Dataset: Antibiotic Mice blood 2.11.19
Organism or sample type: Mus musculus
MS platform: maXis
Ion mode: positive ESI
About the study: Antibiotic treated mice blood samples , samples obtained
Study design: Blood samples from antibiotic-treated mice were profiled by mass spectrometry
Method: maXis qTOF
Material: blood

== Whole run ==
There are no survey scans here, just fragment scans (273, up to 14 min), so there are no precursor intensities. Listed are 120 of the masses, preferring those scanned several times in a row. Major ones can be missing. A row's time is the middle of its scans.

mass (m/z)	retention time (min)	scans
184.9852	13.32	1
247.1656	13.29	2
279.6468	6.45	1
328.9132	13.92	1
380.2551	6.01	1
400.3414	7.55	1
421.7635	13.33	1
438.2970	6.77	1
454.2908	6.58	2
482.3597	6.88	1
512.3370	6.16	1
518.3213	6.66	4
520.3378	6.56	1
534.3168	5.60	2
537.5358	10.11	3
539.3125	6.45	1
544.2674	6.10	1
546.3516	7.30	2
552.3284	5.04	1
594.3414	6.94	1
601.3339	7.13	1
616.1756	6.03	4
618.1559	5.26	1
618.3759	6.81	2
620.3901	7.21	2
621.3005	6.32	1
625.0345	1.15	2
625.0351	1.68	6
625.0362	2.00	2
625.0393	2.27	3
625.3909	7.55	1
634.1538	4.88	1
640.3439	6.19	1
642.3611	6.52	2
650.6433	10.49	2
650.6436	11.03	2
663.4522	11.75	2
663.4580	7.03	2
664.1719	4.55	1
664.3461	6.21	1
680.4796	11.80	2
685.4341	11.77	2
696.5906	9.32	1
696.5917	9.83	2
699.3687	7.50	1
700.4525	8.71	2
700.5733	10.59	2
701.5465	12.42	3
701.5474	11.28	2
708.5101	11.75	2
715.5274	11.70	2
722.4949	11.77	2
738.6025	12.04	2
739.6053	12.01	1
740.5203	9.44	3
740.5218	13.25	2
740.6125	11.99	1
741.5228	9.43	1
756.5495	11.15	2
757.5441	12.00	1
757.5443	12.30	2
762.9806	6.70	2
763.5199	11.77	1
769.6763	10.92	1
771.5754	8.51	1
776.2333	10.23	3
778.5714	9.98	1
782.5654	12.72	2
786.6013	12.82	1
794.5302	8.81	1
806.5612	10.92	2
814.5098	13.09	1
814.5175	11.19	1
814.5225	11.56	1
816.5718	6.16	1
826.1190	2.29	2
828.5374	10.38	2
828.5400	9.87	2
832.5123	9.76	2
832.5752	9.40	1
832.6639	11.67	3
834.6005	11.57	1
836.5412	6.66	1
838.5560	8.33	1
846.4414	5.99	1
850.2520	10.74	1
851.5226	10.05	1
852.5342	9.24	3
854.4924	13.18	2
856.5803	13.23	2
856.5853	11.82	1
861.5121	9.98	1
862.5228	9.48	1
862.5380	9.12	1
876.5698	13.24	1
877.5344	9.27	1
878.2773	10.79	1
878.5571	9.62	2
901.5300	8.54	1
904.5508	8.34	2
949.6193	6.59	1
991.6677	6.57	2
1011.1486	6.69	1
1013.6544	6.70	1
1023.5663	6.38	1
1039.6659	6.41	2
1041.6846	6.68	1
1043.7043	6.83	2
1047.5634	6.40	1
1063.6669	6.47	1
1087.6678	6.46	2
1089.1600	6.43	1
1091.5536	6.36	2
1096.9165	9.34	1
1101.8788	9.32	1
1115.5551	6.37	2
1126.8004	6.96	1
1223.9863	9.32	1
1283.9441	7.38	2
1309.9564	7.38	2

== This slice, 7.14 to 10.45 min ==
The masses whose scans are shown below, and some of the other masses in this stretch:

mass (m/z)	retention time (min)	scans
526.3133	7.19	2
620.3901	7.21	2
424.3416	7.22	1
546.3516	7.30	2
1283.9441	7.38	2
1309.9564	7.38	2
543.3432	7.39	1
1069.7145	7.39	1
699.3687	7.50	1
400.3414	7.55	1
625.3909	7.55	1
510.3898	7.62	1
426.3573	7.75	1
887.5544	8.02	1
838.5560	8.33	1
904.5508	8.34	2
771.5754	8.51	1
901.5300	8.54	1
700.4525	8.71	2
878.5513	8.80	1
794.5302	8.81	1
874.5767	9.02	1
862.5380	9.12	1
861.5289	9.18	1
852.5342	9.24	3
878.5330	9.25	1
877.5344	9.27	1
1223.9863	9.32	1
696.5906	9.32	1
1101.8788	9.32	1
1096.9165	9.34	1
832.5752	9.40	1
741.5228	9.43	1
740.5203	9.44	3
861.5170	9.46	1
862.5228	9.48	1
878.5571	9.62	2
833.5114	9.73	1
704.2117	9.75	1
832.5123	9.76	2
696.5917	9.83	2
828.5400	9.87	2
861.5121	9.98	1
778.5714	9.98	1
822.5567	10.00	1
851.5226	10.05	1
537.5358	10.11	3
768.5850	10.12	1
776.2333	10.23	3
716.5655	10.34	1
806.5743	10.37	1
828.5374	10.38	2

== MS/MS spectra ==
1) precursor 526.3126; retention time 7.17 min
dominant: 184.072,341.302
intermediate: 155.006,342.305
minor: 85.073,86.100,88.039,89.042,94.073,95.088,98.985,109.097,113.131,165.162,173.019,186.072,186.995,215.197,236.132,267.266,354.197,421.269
A weak lead: LPS 18:0, C24H48NO9P, [M+H]+.
Assigned peaks:
- m/z 88.039 C3H6NO2+
- m/z 98.985 H4O4P+
- m/z 113.131 C8H17+
- m/z 165.162 C12H21+
- m/z 267.266 C18H35O+
- m/z 341.302 C21H41O3+ loss of C3H8NO6P
- m/z 421.269 C21H42O6P+ loss of C3H7NO3

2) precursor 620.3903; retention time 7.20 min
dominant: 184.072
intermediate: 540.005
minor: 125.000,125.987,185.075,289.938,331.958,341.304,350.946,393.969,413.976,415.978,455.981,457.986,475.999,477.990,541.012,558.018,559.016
Best ion formula, uncertain: C31H59NO9P+.
Assigned peaks:
- m/z 341.304 C21H41O3+

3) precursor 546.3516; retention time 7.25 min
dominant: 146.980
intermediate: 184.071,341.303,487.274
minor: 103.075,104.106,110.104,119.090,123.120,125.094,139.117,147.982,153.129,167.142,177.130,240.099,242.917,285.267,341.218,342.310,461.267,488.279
Likely the lipid LPC 18:0 (C26H54NO7P, [M+Na]+).
Assigned peaks:
- m/z 103.075 C5H11O2+
- m/z 104.106 C5H14NO+
- m/z 125.094 C6H14NaO+
- m/z 146.980 C2H5NaO4P+
- m/z 167.142 C11H19O+
- m/z 341.303 C21H41O3+
- m/z 487.274 C23H45NaO7P+ loss of C3H9N

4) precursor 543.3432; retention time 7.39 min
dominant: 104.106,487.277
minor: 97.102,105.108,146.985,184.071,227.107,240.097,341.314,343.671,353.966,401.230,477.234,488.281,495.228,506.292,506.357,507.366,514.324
Precursor loses C4H8 to 487.277. By mass alone: 104.106 C5H14NO+.

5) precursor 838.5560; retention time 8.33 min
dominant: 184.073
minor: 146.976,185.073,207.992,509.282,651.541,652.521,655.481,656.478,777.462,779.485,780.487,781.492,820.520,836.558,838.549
Best ion formula, uncertain: C46H81NO10P+. Class: Glycerophospholipids.
Assigned peaks:
- m/z 656.478 C40H67NO4P+ loss of C6H14O6
- m/z 779.485 C43H72O10P+ loss of C3H9N
- m/z 838.549 C46H81NO10P+ precursor

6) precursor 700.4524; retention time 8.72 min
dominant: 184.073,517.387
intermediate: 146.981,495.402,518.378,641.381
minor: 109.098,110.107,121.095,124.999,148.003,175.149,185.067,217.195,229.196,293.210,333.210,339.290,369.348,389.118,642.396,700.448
A weak lead: PS 31:2, C37H68NO10P, [M+H-H2O]+.
Assigned peaks:
- m/z 124.999 C2H6O4P+
- m/z 175.149 C13H19+
- m/z 217.195 C16H25+
- m/z 229.196 C17H25+
- m/z 293.210 C18H29O3+
- m/z 339.290 C21H39O3+
- m/z 369.348 C27H45+
- m/z 495.402 C30H55O5+
- m/z 517.387 C32H53O5+ loss of C5H14NO4P
- m/z 518.378 C31H53NO3P+ loss of C6H14O6
- m/z 641.381 C34H58O9P+ loss of C3H9N
- m/z 700.448 C37H67NO9P+ precursor

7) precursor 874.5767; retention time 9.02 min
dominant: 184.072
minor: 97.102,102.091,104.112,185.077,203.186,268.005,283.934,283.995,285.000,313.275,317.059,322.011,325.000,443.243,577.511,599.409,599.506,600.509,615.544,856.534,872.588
Best ion formula, uncertain: C46H85NO12P+. This scan alone may not settle the call.
Assigned peaks:
- m/z 268.005 C3H11NO11P+
- m/z 283.995 C10H7NO7P+
- m/z 599.506 C39H67O4+
- m/z 600.509 C35H71NO4P+

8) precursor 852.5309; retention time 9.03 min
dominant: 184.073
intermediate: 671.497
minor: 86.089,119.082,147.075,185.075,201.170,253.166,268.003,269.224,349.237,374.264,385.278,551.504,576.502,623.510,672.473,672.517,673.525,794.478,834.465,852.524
Best ion formula, uncertain: C46H79NO11P+. This scan alone may not settle the call.

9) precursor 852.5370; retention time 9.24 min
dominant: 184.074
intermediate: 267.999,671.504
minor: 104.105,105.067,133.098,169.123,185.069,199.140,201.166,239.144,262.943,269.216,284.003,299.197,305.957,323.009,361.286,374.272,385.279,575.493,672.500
Best ion formula, uncertain: C46H79NO11P+.
Assigned peaks:
- m/z 169.123 C10H17O2+
- m/z 239.144 C17H19O+
- m/z 267.999 C10H7NO6P+

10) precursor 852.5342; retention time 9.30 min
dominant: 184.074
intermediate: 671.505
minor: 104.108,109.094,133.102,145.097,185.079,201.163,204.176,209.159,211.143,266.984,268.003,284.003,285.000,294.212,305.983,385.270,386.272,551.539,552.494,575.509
Likely the lipid PC 38:7;O3 (C46H78NO11P, [M+H]+).
Assigned peaks:
- m/z 104.108 C5H14NO+
- m/z 133.102 C10H13+
- m/z 201.163 C15H21+
- m/z 552.494 C34H66NO4+

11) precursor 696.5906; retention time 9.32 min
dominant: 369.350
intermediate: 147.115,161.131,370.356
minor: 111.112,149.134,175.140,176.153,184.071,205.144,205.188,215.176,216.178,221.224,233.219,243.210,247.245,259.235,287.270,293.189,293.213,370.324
Ion C45H78NO4+, likely [M+NH4]+ of C45H74O4; structure open. Class: Steroids and steroid derivatives.
Assigned peaks:
- m/z 161.131 C12H17+
- m/z 205.144 C10H21O4+
- m/z 243.210 C18H27+
- m/z 293.189 C21H25O+
- m/z 369.350 C27H45+

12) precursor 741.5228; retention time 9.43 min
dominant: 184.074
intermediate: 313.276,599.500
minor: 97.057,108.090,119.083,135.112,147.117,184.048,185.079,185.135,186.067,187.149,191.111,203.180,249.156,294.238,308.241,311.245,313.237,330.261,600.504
Best ion formula, uncertain: C41H75NO8P+. What was isolated is the M+1 isotope of that ion.

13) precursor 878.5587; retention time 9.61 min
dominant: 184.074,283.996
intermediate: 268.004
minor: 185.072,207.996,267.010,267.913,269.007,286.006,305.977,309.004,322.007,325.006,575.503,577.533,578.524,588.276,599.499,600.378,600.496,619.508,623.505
Best ion formula, uncertain: C46H82NNaO11P+. This ion alone may not settle the call.

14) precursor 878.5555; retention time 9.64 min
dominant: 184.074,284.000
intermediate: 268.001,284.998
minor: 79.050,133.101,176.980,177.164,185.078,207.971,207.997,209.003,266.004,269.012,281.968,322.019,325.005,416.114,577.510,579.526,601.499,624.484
A weak lead: PC 40:8;O3, C48H80NO11P, [M+H]+.
Assigned peaks:
- m/z 133.101 C10H13+
- m/z 177.164 C13H21+
- m/z 266.004 C7H9NO8P+
- m/z 268.001 C10H7NO6P+
- m/z 284.998 C7H10O10P+
- m/z 416.114 C24H18NO6+

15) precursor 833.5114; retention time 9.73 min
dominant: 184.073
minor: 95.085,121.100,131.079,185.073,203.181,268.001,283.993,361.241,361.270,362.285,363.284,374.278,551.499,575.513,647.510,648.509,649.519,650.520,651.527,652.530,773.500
A weak lead: PS 40:8, C46H74NO10P, [M+H]+. What was isolated is the M+1 isotope of that ion.

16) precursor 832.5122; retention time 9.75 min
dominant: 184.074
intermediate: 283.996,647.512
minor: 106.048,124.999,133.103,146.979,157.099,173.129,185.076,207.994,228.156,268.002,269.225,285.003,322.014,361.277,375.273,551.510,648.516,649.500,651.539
Ion C46H75NO10P+, likely [M+H]+ of C46H74NO10P; structure open.
Assigned peaks:
- m/z 124.999 C2H6O4P+
- m/z 268.002 C10H7NO6P+
- m/z 269.225 C20H29+
- m/z 283.996 C10H7NO7P+
- m/z 649.500 C39H69O7+ loss of C7H6NO3P

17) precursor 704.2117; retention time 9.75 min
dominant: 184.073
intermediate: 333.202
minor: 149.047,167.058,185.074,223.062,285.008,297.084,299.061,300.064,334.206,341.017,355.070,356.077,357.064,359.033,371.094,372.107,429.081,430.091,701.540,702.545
Likely siloxane background ion.

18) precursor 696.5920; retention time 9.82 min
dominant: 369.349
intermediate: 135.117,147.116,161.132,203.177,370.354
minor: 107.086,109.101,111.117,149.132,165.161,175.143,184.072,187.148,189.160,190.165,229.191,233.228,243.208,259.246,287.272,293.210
Best ion formula, uncertain: C45H78NO4+.
Assigned peaks:
- m/z 107.086 C8H11+
- m/z 109.101 C8H13+
- m/z 111.117 C8H15+
- m/z 135.117 C10H15+
- m/z 147.116 C11H15+
- m/z 149.132 C11H17+
- m/z 161.132 C12H17+
- m/z 187.148 C14H19+
- m/z 203.177 C15H23+
- m/z 287.272 C21H35+
- m/z 293.210 C18H29O3+
- m/z 369.349 C27H45+

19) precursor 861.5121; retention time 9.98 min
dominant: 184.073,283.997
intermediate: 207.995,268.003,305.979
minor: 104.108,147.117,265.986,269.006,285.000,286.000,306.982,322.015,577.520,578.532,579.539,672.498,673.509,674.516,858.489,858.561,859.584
By mass alone: 147.117 C11H15+, 104.108 C5H14NO+.

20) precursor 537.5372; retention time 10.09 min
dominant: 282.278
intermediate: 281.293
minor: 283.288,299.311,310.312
[M+H]+ of C34H68N2O2; probably N-[2-(hexadecanoylamino)ethyl]hexadecanamide, CCCCCCCCCCCCCCCC(=O)NCCNC(=O)CCCCCCCCCCCCCCC or a near isomer.
Assigned peaks:
- m/z 281.293 C18H37N2+
- m/z 282.278 C18H36NO+
- m/z 310.312 C20H40NO+

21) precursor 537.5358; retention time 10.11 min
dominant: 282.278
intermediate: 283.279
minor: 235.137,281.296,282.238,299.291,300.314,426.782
[M+H]+ of C34H68N2O2; a weak lead is N-[2-(hexadecanoylamino)ethyl]hexadecanamide, CCCCCCCCCCCCCCCC(=O)NCCNC(=O)CCCCCCCCCCCCCCC or something close to it. Class: Fatty Acyls.
Assigned peaks:
- m/z 281.296 C18H37N2+
- m/z 282.278 C18H36NO+

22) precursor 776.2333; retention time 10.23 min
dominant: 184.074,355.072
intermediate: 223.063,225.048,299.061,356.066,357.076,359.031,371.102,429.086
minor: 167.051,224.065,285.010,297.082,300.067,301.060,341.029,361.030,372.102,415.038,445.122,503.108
Likely siloxane background ion.

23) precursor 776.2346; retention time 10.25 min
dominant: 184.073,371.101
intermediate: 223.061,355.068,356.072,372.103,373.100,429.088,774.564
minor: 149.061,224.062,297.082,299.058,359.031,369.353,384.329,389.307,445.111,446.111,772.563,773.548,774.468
Likely siloxane background ion. This scan alone may not settle the call.

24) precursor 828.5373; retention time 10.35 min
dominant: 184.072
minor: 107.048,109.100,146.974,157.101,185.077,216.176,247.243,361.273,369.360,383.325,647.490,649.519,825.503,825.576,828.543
Best ion formula, uncertain: C44H79NO11P+. Class: Glycerophospholipids.
Assigned peaks:
- m/z 107.048 C7H7O+
- m/z 109.100 C8H13+
- m/z 157.101 C12H13+
- m/z 247.243 C18H31+
- m/z 361.273 C23H37O3+
- m/z 828.543 C44H79NO11P+ precursor

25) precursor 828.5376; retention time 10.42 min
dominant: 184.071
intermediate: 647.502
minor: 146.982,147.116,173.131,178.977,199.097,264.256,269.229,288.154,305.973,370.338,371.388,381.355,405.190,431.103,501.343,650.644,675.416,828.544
Best ion formula, uncertain: C44H79NO11P+.
Assigned peaks:
- m/z 147.116 C11H15+
- m/z 173.131 C13H17+
- m/z 199.097 C10H15O4+
- m/z 288.154 C10H27NO6P+
- m/z 371.388 C24H51O2+
- m/z 501.343 C27H49O8+
- m/z 675.416 C35H64O10P+ loss of C9H15NO
- m/z 828.544 C44H79NO11P+ precursor

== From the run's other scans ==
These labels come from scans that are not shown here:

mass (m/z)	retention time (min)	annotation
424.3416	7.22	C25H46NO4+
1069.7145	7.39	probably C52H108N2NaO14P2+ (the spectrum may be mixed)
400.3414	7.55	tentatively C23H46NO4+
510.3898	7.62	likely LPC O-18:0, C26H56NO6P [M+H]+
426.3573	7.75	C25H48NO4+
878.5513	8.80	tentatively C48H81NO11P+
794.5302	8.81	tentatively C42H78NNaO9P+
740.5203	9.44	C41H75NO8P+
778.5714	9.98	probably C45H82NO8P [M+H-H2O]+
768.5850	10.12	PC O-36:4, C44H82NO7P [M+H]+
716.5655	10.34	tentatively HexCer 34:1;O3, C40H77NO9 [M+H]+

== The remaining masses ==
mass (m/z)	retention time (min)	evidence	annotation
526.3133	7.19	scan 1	tentatively LPS 18:0, C24H48NO9P [M+H]+
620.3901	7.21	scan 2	tentatively C31H59NO9P+
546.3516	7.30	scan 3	likely LPC 18:0, C26H54NO7P [M+Na]+
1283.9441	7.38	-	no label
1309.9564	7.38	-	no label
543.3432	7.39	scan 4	no label
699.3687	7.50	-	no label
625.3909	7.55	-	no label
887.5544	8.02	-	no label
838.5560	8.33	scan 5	tentatively C46H81NO10P+
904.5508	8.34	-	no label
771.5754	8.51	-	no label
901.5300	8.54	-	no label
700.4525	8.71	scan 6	tentatively PS 31:2, C37H68NO10P [M+H-H2O]+
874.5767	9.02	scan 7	tentatively C46H85NO12P+
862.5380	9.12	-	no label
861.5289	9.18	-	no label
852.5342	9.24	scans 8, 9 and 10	likely PC 38:7;O3, C46H78NO11P [M+H]+
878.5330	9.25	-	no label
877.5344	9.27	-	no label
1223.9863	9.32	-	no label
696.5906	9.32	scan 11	probably C45H74O4 [M+NH4]+
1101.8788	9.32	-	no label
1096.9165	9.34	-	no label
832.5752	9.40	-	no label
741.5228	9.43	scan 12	perhaps an isotope peak of C41H75NO8P+
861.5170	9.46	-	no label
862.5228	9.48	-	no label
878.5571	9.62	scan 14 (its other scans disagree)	tentatively PC 40:8;O3, C48H80NO11P [M+H]+
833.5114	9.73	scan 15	perhaps an isotope peak of C46H75NO10P+
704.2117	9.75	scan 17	probably a siloxane background ion
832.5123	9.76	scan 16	probably C46H74NO10P [M+H]+
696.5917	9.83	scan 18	tentatively C45H78NO4+
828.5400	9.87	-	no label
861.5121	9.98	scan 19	no label
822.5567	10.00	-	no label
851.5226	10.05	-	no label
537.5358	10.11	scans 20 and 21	likely N-[2-(hexadecanoylamino)ethyl]hexadecanamide or an isomer, C34H68N2O2 [M+H]+, usually a lab contaminant
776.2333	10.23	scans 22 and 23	probably a siloxane background ion
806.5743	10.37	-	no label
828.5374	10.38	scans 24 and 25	tentatively C44H79NO11P+